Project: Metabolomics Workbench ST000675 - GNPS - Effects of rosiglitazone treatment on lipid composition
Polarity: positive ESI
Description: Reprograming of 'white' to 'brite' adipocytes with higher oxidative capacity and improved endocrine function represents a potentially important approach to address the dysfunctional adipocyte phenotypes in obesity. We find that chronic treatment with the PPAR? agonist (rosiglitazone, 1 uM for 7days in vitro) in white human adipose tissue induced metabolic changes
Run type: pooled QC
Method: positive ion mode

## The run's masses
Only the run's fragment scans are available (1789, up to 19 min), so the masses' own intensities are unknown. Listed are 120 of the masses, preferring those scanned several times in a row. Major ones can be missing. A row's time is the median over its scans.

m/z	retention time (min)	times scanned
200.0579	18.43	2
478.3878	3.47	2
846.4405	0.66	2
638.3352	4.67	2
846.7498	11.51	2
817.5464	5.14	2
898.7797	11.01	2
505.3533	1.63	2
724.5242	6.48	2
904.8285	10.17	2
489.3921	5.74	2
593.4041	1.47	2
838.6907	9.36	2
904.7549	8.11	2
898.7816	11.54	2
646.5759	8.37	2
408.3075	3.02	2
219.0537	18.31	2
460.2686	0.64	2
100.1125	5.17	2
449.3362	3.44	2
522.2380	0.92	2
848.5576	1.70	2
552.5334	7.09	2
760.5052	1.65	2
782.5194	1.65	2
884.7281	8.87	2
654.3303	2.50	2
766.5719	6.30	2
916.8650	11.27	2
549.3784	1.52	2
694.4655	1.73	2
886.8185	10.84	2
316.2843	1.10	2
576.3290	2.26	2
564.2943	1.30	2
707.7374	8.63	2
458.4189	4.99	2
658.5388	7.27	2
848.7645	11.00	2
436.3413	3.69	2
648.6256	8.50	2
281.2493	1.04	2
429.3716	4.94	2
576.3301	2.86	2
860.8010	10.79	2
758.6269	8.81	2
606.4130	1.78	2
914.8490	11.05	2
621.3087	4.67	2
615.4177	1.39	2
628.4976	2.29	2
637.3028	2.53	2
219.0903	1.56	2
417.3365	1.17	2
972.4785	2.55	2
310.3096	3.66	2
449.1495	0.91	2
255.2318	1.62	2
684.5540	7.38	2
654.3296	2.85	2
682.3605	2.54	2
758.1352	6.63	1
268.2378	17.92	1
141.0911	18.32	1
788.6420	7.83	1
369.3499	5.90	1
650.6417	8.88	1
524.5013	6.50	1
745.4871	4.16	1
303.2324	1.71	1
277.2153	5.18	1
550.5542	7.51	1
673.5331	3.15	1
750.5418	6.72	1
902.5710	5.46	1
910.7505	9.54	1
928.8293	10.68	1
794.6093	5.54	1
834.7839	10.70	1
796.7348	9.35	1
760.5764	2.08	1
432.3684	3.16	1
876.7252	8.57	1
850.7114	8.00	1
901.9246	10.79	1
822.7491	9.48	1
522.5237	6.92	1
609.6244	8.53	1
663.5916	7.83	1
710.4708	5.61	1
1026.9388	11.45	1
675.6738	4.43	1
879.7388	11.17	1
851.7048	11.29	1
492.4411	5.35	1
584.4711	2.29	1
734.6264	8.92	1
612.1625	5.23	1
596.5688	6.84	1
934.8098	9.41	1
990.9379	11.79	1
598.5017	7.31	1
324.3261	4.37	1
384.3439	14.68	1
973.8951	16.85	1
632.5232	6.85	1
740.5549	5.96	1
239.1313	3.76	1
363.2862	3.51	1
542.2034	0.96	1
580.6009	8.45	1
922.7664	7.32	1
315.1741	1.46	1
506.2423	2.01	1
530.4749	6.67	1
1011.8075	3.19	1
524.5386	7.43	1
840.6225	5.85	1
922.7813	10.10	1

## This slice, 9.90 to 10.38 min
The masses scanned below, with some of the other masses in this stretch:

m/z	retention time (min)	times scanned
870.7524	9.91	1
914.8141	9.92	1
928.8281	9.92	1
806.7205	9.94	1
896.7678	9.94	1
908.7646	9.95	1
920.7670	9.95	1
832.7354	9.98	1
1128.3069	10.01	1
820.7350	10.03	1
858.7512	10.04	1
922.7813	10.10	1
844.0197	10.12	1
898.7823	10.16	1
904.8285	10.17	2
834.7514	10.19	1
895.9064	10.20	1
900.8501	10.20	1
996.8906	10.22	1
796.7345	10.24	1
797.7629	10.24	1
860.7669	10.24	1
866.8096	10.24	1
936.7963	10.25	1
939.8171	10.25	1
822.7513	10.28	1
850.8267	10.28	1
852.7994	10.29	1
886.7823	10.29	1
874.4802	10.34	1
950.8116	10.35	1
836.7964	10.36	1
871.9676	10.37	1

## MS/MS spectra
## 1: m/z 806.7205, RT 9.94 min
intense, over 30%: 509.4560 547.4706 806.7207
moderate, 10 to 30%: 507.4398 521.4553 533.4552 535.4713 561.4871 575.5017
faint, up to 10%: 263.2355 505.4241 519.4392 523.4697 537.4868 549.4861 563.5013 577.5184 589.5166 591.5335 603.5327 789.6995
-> Level 3: TG 47:2 | C50H92O6 | [M+NH4]+.
Peak formulas, by exact mass: 507.4398: C32H59O4+; 509.4560: C32H61O4+; 519.4392: C33H59O4+; 521.4553: C33H61O4+; 523.4697: C33H63O4+; 533.4552: C34H61O4+; 535.4713: C34H63O4+; 547.4706: C35H63O4+; 549.4861: C35H65O4+; 561.4871: C36H65O4+; 563.5013: C36H67O4+; 575.5017: C37H67O4+; 577.5184: C37H69O4+; 589.5166: C38H69O4+; 591.5335: C38H71O4+; 603.5327: C39H71O4+; 789.6995: C50H93O6+ (NH3 lost); 806.7207: precursor

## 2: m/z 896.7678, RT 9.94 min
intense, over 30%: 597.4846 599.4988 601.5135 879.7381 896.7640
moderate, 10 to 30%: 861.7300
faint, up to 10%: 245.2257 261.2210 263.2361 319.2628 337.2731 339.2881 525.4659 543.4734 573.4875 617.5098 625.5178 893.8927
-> Level 3: TG 54:6 | C57H98O6 | [M+NH4]+.
Peak formulas, by exact mass: 261.2210: C18H29O+; 263.2361: C18H31O+; 337.2731: C21H37O3+; 597.4846: C39H65O4+; 861.7300: C57H97O5+ (H2O + NH3 lost); 879.7381: C57H99O6+ (NH3 lost); 896.7640: precursor

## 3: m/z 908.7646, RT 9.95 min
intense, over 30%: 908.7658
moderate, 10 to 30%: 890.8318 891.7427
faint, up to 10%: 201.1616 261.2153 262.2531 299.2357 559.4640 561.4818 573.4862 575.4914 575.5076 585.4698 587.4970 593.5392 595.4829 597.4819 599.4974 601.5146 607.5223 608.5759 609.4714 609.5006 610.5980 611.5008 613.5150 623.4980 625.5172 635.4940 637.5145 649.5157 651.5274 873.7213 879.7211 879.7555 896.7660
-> [M+NH4]+ of TG 55:7, C58H98O6 (rule-based lipid annotation).
Peak formulas, by exact mass: 262.2531: C18H32N+; 299.2357: C21H31O+; 573.4862: C37H65O4+; 575.5076: C40H65NO+•; 608.5759: C42H74NO+; 611.5008: C40H67O4+; 613.5150: C40H69O4+; 625.5172: C41H69O4+; 649.5157: C43H69O4+; 891.7427: C58H99O6+ (NH3 lost); 908.7658: precursor

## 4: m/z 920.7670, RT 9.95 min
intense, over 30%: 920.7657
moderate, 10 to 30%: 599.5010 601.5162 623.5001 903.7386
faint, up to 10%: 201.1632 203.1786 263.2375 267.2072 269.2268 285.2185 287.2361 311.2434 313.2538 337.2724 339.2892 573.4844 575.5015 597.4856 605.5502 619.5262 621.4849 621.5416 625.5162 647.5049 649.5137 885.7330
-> Level 3: TG 56:8 | C59H98O6 | [M+NH4]+.
Peak formulas, by exact mass: 203.1786: C15H23+; 269.2268: C20H29+; 287.2361: C20H31O+; 337.2724: C21H37O3+; 339.2892: C21H39O3+; 573.4844: C37H65O4+; 575.5015: C37H67O4+; 599.5010: C39H67O4+; 601.5162: C39H69O4+; 605.5502: C39H73O4+; 619.5262: C39H71O5+; 621.4849: C41H65O4+; 621.5416: C39H73O5+; 623.5001: C41H67O4+; 625.5162: C41H69O4+; 647.5049: C43H67O4+; 885.7330: C59H97O5+ (H2O + NH3 lost); 903.7386: C59H99O6+ (NH3 lost); 920.7657: precursor

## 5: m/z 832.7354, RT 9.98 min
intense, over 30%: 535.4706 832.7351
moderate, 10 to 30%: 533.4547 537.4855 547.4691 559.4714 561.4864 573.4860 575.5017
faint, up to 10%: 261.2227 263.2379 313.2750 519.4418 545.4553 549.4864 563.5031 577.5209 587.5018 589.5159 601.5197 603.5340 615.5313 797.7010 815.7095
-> [M+NH4]+ of TG 49:3, C52H94O6 (rule-based lipid annotation).
Peak formulas, by exact mass: 533.4547: C34H61O4+; 535.4706: C34H63O4+; 537.4855: C34H65O4+; 545.4553: C35H61O4+; 547.4691: C35H63O4+; 549.4864: C35H65O4+; 559.4714: C36H63O4+; 561.4864: C36H65O4+; 563.5031: C36H67O4+; 573.4860: C37H65O4+; 575.5017: C37H67O4+; 587.5018: C38H67O4+; 589.5159: C38H69O4+; 601.5197: C39H69O4+; 797.7010: C52H93O5+ (H2O + NH3 lost); 815.7095: C52H95O6+ (NH3 lost); 832.7351: precursor

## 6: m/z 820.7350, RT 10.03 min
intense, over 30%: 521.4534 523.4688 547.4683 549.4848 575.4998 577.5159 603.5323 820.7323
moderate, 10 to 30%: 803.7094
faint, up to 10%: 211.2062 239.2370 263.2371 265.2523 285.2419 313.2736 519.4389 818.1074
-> Level 3: TG 48:2 | C51H94O6 | [M+NH4]+.
Peak formulas, by exact mass: 263.2371: C18H31O+; 519.4389: C33H59O4+; 521.4534: C33H61O4+; 523.4688: C33H63O4+; 549.4848: C35H65O4+; 575.4998: C37H67O4+; 577.5159: C37H69O4+; 603.5323: C39H71O4+; 803.7094: C51H95O6+ (NH3 lost); 820.7323: precursor

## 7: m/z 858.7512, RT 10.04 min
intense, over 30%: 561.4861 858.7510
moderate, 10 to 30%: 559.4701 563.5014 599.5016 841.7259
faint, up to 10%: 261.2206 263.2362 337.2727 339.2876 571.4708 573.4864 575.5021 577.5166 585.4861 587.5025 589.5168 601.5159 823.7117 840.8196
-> Lipid: TG 51:4 (C54H96O6, [M+NH4]+).
Peak formulas, by exact mass: 559.4701: C36H63O4+; 561.4861: C36H65O4+; 563.5014: C36H67O4+; 573.4864: C37H65O4+; 575.5021: C37H67O4+; 585.4861: C38H65O4+; 587.5025: C38H67O4+; 599.5016: C39H67O4+; 601.5159: C39H69O4+; 841.7259: C54H97O6+ (NH3 lost); 858.7510: precursor

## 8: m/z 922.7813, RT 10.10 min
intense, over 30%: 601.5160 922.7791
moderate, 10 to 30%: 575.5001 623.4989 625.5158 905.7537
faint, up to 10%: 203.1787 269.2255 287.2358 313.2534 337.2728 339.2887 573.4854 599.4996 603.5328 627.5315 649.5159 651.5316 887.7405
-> triacylglycerol; TG 56:7; C59H100O6; [M+NH4]+.
Peak formulas, by exact mass: 269.2255: C20H29+; 287.2358: C20H31O+; 313.2534: C22H33O+; 337.2728: C21H37O3+; 339.2887: C21H39O3+; 575.5001: C37H67O4+; 599.4996: C39H67O4+; 601.5160: C39H69O4+; 603.5328: C39H71O4+; 625.5158: C41H69O4+; 649.5159: C43H69O4+; 905.7537: C59H101O6+ (NH3 lost); 922.7791: precursor

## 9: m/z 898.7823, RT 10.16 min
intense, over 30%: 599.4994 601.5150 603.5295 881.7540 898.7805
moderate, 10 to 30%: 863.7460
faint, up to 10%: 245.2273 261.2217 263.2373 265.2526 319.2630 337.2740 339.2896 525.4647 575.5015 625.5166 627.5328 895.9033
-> [M+NH4]+ of TG 54:5, C57H100O6 (rule-based lipid annotation).
Peak formulas, by exact mass: 261.2217: C18H29O+; 263.2373: C18H31O+; 265.2526: C18H33O+; 337.2740: C21H37O3+; 339.2896: C21H39O3+; 575.5015: C37H67O4+; 599.4994: C39H67O4+; 863.7460: C57H99O5+ (H2O + NH3 lost); 881.7540: C57H101O6+ (NH3 lost); 898.7805: precursor

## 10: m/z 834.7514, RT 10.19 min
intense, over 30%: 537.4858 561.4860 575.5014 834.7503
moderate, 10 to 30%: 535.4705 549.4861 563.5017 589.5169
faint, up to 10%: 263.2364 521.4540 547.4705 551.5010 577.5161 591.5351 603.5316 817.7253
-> [M+NH4]+ of TG 49:2, C52H96O6 (rule-based lipid annotation).
Peak formulas, by exact mass: 535.4705: C34H63O4+; 537.4858: C34H65O4+; 547.4705: C35H63O4+; 549.4861: C35H65O4+; 561.4860: C36H65O4+; 563.5017: C36H67O4+; 575.5014: C37H67O4+; 577.5161: C37H69O4+; 589.5169: C38H69O4+; 817.7253: C52H97O6+ (NH3 lost); 834.7503: precursor

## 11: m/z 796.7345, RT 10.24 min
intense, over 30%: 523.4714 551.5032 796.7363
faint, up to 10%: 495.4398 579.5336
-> Level 3: TG 46:0 | C49H94O6 | [M+NH4]+.
Peak formulas, by exact mass: 495.4398: C31H59O4+; 523.4714: C33H63O4+; 551.5032: C35H67O4+; 579.5336: C37H71O4+; 796.7363: precursor

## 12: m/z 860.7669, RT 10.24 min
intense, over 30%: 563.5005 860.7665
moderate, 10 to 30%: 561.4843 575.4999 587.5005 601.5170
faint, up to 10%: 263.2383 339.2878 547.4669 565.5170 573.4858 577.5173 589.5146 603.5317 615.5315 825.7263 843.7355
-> Level 3: TG 51:3 | C54H98O6 | [M+NH4]+.
Peak formulas, by exact mass: 561.4843: C36H65O4+; 563.5005: C36H67O4+; 565.5170: C36H69O4+; 573.4858: C37H65O4+; 575.4999: C37H67O4+; 577.5173: C37H69O4+; 587.5005: C38H67O4+; 601.5170: C39H69O4+; 603.5317: C39H71O4+; 860.7665: precursor

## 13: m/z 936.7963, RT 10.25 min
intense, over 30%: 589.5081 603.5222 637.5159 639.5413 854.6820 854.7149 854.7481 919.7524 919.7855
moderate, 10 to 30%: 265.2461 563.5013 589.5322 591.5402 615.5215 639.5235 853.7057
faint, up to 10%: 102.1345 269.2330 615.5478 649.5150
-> Composition C60H106NO6+; not identified further. Class: Glycerolipids.
Peak formulas, by exact mass: 563.5013: C36H67O4+; 589.5081: C37H67NO4+•; 589.5322: C42H69O+; 591.5402: C41H69NO+•; 603.5222: C38H69NO4+•; 615.5215: C39H69NO4+•; 615.5478: C44H71O+; 637.5159: C42H69O4+; 639.5235: C41H69NO4+•; 649.5150: C43H69O4+; 854.7149: C58H94O4+•; 854.7481: C59H98O3+•

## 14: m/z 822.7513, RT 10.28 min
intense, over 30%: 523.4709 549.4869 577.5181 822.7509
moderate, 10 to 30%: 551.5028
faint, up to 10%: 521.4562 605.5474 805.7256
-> triacylglycerol; TG 48:1; C51H96O6; [M+NH4]+.
Peak formulas, by exact mass: 521.4562: C33H61O4+; 523.4709: C33H63O4+; 549.4869: C35H65O4+; 551.5028: C35H67O4+; 577.5181: C37H69O4+; 822.7509: precursor

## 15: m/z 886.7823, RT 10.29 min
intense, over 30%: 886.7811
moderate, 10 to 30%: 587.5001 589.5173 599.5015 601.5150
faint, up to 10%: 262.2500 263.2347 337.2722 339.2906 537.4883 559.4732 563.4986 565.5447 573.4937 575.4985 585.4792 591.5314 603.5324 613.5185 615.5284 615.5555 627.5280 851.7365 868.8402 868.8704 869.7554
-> Level 3: TG 53:4 | C56H100O6 | [M+NH4]+.
Peak formulas, by exact mass: 587.5001: C38H67O4+; 589.5173: C38H69O4+; 591.5314: C38H71O4+; 599.5015: C39H67O4+; 601.5150: C39H69O4+; 603.5324: C39H71O4+; 613.5185: C40H69O4+; 869.7554: C56H101O6+ (NH3 lost); 886.7811: precursor

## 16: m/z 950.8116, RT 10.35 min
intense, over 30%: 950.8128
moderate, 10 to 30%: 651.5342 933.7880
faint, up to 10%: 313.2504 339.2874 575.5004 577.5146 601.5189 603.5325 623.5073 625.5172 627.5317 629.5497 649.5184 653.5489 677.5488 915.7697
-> Lipid: TG 58:7 (C61H104O6, [M+NH4]+).
Peak formulas, by exact mass: 339.2874: C21H39O3+; 575.5004: C37H67O4+; 601.5189: C39H69O4+; 603.5325: C39H71O4+; 625.5172: C41H69O4+; 627.5317: C41H71O4+; 629.5497: C41H73O4+; 649.5184: C43H69O4+; 651.5342: C43H71O4+; 653.5489: C43H73O4+; 677.5488: C45H73O4+; 933.7880: C61H105O6+ (NH3 lost); 950.8128: precursor

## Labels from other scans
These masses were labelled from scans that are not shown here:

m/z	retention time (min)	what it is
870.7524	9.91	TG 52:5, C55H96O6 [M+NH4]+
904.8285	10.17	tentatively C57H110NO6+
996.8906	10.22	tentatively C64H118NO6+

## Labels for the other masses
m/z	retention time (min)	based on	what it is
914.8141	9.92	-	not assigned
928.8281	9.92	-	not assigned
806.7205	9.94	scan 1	TG 47:2, C50H92O6 [M+NH4]+
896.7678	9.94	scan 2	TG 54:6, C57H98O6 [M+NH4]+
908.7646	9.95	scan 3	TG 55:7, C58H98O6 [M+NH4]+
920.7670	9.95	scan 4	TG 56:8, C59H98O6 [M+NH4]+
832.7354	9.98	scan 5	TG 49:3, C52H94O6 [M+NH4]+
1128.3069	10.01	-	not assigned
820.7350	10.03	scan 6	TG 48:2, C51H94O6 [M+NH4]+
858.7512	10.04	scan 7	TG 51:4, C54H96O6 [M+NH4]+
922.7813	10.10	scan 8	TG 56:7, C59H100O6 [M+NH4]+
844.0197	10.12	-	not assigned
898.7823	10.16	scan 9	TG 54:5, C57H100O6 [M+NH4]+
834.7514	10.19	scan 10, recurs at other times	TG 49:2, C52H96O6 [M+NH4]+ (perhaps background, or a peak's tail)
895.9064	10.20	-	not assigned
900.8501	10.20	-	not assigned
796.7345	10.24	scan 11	TG 46:0, C49H94O6 [M+NH4]+
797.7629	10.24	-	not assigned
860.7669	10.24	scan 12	TG 51:3, C54H98O6 [M+NH4]+
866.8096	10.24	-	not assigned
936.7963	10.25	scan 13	C60H106NO6+
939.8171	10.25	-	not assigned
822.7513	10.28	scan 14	TG 48:1, C51H96O6 [M+NH4]+
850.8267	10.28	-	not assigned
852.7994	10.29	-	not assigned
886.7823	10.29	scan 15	TG 53:4, C56H100O6 [M+NH4]+
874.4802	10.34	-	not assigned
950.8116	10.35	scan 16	TG 58:7, C61H104O6 [M+NH4]+
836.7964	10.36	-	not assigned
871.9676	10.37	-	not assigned